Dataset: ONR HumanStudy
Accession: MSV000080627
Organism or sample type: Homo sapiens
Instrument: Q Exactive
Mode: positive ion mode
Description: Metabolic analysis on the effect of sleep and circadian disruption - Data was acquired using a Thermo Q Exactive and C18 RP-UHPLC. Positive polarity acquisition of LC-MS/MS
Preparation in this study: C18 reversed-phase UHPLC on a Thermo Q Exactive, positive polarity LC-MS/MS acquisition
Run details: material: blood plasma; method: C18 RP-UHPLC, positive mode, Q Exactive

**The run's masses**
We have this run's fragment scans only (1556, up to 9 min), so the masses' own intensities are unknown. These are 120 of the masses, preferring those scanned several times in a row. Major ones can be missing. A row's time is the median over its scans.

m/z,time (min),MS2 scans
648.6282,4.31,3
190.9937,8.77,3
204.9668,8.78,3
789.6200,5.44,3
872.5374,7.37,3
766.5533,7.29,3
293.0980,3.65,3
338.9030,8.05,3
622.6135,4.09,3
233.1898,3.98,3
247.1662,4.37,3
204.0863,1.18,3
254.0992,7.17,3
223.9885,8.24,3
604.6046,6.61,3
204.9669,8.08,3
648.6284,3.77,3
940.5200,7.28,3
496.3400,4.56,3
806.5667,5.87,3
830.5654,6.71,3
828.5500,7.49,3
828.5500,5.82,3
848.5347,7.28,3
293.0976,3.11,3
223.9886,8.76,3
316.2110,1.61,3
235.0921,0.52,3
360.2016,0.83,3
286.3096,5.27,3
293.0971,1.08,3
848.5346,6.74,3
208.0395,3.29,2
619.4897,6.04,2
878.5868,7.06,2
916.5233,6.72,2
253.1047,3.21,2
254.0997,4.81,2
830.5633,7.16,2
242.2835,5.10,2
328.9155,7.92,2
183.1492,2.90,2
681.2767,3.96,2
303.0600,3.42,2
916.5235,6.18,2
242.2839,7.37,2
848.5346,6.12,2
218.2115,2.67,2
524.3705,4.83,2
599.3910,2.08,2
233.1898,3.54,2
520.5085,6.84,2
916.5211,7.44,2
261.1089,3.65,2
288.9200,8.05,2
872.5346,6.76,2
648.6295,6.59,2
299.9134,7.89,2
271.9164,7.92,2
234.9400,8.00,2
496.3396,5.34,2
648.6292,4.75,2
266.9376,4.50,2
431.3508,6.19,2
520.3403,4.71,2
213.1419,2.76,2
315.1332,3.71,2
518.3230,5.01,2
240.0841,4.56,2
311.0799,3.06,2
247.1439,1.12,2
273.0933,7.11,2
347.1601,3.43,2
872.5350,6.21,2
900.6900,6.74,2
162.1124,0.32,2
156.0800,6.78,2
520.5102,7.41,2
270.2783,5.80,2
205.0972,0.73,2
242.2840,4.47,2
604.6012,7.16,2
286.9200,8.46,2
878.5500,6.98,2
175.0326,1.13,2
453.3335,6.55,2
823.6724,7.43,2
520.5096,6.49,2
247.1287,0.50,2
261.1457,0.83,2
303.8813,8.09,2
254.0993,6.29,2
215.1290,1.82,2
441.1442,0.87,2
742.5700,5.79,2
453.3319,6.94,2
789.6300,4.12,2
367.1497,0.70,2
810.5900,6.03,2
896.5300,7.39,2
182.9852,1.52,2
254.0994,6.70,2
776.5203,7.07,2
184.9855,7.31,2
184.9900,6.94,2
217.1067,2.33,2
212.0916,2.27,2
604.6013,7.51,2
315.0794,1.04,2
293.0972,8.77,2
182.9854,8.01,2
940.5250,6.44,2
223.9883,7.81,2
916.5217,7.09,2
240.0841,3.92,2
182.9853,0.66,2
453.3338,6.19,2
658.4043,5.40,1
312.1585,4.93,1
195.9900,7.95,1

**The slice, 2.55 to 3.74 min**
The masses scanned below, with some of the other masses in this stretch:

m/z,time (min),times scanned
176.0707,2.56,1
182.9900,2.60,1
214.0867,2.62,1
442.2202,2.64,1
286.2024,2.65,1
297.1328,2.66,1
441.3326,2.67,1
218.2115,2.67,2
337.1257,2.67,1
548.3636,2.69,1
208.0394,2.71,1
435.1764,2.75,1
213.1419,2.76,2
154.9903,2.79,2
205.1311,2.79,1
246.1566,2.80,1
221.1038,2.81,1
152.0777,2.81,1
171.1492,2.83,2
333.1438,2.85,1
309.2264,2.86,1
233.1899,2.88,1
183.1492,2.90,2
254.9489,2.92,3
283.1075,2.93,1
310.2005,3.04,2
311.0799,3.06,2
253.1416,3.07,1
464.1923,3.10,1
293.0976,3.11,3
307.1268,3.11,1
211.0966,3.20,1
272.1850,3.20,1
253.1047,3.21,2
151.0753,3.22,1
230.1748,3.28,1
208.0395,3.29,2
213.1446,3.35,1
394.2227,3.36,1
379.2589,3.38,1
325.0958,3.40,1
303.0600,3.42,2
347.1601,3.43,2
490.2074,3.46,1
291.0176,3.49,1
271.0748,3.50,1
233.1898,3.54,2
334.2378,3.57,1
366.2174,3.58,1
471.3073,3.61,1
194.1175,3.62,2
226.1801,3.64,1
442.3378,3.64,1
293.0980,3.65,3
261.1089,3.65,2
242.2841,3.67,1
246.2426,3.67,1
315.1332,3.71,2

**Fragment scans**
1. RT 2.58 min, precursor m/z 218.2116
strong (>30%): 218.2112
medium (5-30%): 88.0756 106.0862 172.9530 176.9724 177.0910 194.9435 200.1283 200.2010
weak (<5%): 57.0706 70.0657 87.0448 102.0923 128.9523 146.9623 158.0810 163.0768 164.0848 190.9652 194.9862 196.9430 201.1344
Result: Tentative composition C12H28NO2+. This scan alone may not settle the call.

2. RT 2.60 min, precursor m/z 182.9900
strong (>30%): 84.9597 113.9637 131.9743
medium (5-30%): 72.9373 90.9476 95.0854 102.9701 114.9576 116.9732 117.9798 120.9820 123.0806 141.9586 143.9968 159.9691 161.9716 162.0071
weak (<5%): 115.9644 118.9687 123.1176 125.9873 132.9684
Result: Reads as inorganic or metal-containing ion.

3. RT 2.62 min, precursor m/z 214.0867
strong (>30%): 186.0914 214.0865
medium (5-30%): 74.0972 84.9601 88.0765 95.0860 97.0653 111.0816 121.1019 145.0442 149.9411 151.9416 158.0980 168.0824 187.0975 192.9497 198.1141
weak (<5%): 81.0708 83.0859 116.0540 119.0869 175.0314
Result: Tentative composition C13H12NO2+. This ion alone may not settle the call.

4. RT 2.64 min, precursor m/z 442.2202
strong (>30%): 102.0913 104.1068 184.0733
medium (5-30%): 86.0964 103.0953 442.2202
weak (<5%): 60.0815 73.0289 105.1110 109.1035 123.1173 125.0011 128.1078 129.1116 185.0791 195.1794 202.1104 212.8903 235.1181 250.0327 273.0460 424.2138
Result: Tentatively the lipid LPC 10:1;O2 (C18H36NO9P, [M+H]+).
Annotated peaks: 60.0815 C3H10N+ | 86.0964 C5H12N+ | 102.0913 C5H12NO+ | 104.1068 C5H14NO+ | 123.1173 C9H15+ | 128.1078 C7H14NO+ | 184.0733 C5H15NO4P+ | 442.2202 C18H37NO9P+ (precursor)

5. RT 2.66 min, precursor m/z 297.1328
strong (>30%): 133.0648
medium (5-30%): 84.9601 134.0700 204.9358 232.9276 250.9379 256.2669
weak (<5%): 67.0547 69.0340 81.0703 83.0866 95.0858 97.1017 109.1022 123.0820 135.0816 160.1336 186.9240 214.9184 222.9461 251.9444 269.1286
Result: Likely formula C15H20O6 ([M+H]+, ion C15H21O6+).
Annotated peaks: 95.0858 C7H11+ | 133.0648 C9H9O+ (loss of C6H12O5)

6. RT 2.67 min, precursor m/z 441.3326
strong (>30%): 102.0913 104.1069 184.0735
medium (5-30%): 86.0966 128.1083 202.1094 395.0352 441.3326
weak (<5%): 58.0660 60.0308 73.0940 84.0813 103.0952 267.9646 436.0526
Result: Fragments with one fitting formula: 104.1069 C5H14NO+, 86.0966 C5H12N+. Often a marker: 104.1069 (choline); isomers are possible. Formula: undetermined. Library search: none.

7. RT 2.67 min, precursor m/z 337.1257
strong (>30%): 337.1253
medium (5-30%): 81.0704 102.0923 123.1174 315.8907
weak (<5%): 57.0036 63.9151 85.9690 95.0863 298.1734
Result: Tentative composition C15H22NaO7+. This ion alone may not settle the call.

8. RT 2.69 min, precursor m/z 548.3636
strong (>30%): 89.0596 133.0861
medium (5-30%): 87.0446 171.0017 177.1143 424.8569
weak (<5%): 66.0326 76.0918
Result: Likely formula C24H50O12 ([M+NH4]+, ion C24H54NO12+).
Annotated peaks: 87.0446 C4H7O2+ | 89.0596 C4H9O2+ | 133.0861 C6H13O3+ | 177.1143 C11H15NO+•
Ranked candidates for C24H50O12 [M+NH4]+: 13% CCOCCOCCOCCOCCOCCOCCOCCOCCOCCOCCOCCO (in silico) | 87% not listed

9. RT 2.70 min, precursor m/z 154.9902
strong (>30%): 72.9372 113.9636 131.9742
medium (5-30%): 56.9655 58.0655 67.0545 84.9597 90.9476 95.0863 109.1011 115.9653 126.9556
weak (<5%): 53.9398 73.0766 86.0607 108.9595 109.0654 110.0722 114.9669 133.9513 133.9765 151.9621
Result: Reads as inorganic or metal-containing ion.

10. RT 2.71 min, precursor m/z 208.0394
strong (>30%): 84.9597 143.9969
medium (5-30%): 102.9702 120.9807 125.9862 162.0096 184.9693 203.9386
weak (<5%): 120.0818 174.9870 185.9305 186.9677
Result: Likely calcium adduct ion: CaC7H10N3O2+.

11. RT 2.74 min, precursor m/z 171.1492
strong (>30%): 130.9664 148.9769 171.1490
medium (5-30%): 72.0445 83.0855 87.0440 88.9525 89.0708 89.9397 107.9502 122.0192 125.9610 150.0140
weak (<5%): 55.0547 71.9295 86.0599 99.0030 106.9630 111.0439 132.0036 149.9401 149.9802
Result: Tentative composition C9H19N2O+. Much of the strong signal is not assigned to this ion.

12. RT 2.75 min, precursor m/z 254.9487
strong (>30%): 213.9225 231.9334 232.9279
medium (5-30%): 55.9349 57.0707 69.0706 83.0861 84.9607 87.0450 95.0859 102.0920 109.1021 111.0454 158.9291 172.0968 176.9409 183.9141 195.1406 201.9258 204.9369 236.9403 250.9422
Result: Reads as inorganic or metal-containing ion. This scan alone may not settle the call.

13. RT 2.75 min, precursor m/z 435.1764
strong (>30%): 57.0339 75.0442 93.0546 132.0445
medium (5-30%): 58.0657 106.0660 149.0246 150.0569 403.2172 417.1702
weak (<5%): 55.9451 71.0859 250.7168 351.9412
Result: Tentative composition C21H27N2O8+.
Annotated peaks: 57.0339 C3H5O+ | 58.0657 C3H8N+ | 75.0442 C3H7O2+ | 93.0546 C3H9O3+ | 106.0660 C7H8N+ | 132.0445 C8H6NO+
Ranked candidates for C21H26N2O8 [M+H]+: 18% O=C(Nc1ccc(Cc2ccc(NC(=O)OCC(O)CO)cc2)cc1)OCC(O)CO (in silico) | 82% not listed

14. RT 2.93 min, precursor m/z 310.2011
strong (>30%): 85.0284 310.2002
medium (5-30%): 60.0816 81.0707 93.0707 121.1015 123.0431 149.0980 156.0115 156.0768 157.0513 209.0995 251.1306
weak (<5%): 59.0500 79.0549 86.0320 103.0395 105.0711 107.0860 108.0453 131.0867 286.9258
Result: The ion is C17H28NO4+.
Annotated peaks: 59.0500 C3H7O+ | 60.0816 C3H10N+ | 81.0707 C6H9+ | 85.0284 C4H5O2+ | 93.0707 C7H9+ | 121.1015 C9H13+ (loss of C8H15NO4) | 123.0431 C7H7O2+ (loss of C10H21NO2) | 310.2002 C17H28NO4+ (precursor)

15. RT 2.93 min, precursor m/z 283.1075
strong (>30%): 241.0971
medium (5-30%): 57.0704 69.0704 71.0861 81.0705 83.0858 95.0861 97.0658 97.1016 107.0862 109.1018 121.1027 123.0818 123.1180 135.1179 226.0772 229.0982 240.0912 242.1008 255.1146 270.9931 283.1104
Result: The ion is C16H15N2O3+. This ion alone may not settle the call.
Annotated peaks: 57.0704 C4H9+ | 69.0704 C5H9+ | 81.0705 C6H9+ | 107.0862 C8H11+ (loss of C8H4N2O3) | 229.0982 C13H13N2O2+ (loss of C3H2O) | 241.0971 C14H13N2O2+ (loss of C2H2O) | 283.1104 C16H15N2O3+ (precursor)

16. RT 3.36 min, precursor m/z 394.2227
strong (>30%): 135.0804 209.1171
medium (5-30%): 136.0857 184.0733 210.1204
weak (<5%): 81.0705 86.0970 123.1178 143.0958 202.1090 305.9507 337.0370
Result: Likely Bisphenol A bis(2,3-dihydroxypropyl) ether, CC(C)(c1ccc(OCC(O)CO)cc1)c1ccc(OCC(O)CO)cc1 (C21H28O6, [M+NH4]+). Likely class: Benzene and substituted derivatives.
Annotated peaks: 135.0804 C9H11O+ | 209.1171 C12H17O3+ (loss of C9H15NO3)
Ranked candidates for C21H28O6 [M+NH4]+: 90% Bisphenol A bis(2,3-dihydroxypropyl) ether, CC(C)(c1ccc(OCC(O)CO)cc1)c1ccc(OCC(O)CO)cc1 | 10% not listed

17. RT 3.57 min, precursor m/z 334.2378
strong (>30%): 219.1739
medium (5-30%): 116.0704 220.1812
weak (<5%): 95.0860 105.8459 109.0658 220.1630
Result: Likely formula C20H31NO3 ([M+H]+, ion C20H32NO3+).
Annotated peaks: 116.0704 C5H10NO2+ | 219.1739 C15H23O+ (loss of C5H9NO2) | 220.1812 C15H24O+•
Ranked candidates for C20H31NO3 [M+H]+: 22% CC(C)(C)c1cc(CN2CCCC2C(=O)O)cc(C(C)(C)C)c1O (in silico) | 78% not listed

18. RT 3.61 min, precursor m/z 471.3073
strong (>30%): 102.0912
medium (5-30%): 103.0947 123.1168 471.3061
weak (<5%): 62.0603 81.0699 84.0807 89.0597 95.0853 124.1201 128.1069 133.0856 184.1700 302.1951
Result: Tentative composition C24H43N2O7+.
Annotated peaks: 81.0699 C6H9+ | 102.0912 C5H12NO+ | 123.1168 C9H15+ | 128.1069 C7H14NO+ | 471.3061 C24H43N2O7+ (precursor)

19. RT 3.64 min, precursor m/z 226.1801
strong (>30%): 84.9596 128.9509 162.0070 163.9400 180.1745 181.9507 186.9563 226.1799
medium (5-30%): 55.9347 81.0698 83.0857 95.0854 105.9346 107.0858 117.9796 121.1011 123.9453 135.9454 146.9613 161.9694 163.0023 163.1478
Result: The ion is C13H24NO2+. This scan alone may not settle the call. Much of the strong signal is not assigned to this ion.

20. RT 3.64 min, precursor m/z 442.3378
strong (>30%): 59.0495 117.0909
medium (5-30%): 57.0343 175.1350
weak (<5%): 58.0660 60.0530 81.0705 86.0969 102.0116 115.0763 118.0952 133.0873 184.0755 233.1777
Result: Likely PPG (7), CC(O)COC(C)COC(C)COC(C)COC(C)COC(C)COC(C)CO (C21H44O8, [M+NH4]+). Likely class: Organooxygen compounds.
Annotated peaks: 57.0343 C3H5O+ | 59.0495 C3H7O+ | 117.0909 C6H13O2+ | 175.1350 C12H17N+•
Ranked candidates for C21H44O8 [M+NH4]+: 85% PPG (7), CC(O)COC(C)COC(C)COC(C)COC(C)COC(C)COC(C)CO | 3% CC(O)COCC(C)OCC(C)OCC(C)OCC(C)OCC(C)OCC(C)O | 12% not listed

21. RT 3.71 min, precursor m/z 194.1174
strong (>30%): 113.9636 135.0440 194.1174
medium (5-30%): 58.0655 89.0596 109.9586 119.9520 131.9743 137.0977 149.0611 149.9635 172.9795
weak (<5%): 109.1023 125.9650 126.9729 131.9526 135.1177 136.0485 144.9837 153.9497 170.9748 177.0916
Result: Tentative composition C11H16NO2+.

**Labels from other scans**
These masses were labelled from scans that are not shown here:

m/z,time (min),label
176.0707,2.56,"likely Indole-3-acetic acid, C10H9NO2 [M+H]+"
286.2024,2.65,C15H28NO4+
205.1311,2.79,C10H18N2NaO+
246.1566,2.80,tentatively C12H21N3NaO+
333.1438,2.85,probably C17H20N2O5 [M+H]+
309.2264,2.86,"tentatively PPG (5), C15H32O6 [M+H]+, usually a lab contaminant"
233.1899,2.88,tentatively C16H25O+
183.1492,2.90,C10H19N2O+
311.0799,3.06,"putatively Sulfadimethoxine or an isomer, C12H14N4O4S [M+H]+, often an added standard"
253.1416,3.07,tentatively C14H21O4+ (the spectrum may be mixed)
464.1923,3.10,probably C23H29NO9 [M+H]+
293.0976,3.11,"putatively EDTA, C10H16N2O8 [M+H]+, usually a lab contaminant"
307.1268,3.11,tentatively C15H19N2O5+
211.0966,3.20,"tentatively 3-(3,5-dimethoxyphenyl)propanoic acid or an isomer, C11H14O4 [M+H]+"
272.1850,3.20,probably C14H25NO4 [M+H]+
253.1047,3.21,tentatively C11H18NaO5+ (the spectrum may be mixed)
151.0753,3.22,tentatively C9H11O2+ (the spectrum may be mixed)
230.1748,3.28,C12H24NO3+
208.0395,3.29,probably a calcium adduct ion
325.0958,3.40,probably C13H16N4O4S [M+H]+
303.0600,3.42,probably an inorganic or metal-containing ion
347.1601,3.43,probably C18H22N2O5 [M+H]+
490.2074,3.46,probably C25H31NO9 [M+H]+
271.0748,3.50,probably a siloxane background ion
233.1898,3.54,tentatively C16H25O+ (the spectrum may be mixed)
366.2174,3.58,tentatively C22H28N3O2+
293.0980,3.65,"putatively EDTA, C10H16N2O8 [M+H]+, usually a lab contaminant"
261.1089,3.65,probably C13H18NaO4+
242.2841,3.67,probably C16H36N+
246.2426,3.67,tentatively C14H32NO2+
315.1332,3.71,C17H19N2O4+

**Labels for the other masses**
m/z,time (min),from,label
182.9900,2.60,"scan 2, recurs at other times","probably an inorganic or metal-containing ion (perhaps background, or a peak's tail)"
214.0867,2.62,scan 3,tentatively C13H12NO2+
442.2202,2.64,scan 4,"tentatively LPC 10:1;O2, C18H36NO9P [M+H]+"
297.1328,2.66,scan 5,probably C15H20O6 [M+H]+
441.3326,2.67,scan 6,no label
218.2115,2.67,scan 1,tentatively C12H28NO2+
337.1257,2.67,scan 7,tentatively C15H22NaO7+
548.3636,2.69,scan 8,probably C24H50O12 [M+NH4]+
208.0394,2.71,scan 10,probably a calcium adduct ion
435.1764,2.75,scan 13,tentatively C21H27N2O8+
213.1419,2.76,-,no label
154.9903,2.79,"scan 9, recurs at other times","probably an inorganic or metal-containing ion (perhaps background, or a peak's tail)"
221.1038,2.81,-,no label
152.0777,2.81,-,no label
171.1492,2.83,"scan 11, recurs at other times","tentatively C9H19N2O+ (the spectrum may be mixed) (perhaps background, or a peak's tail)"
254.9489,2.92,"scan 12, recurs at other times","probably an inorganic or metal-containing ion (perhaps background, or a peak's tail)"
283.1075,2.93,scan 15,probably C16H15N2O3+
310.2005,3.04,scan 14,C17H28NO4+
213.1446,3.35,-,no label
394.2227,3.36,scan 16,"likely Bisphenol A bis(2,3-dihydroxypropyl) ether, C21H28O6 [M+NH4]+, usually a lab contaminant"
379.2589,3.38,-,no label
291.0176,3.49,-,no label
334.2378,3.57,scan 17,probably C20H31NO3 [M+H]+
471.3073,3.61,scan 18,tentatively C24H43N2O7+
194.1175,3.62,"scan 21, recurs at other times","tentatively C11H16NO2+ (perhaps background, or a peak's tail)"
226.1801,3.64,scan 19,probably C13H24NO2+ (the spectrum may be mixed)
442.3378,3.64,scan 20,"likely PPG (7), C21H44O8 [M+NH4]+, usually a lab contaminant"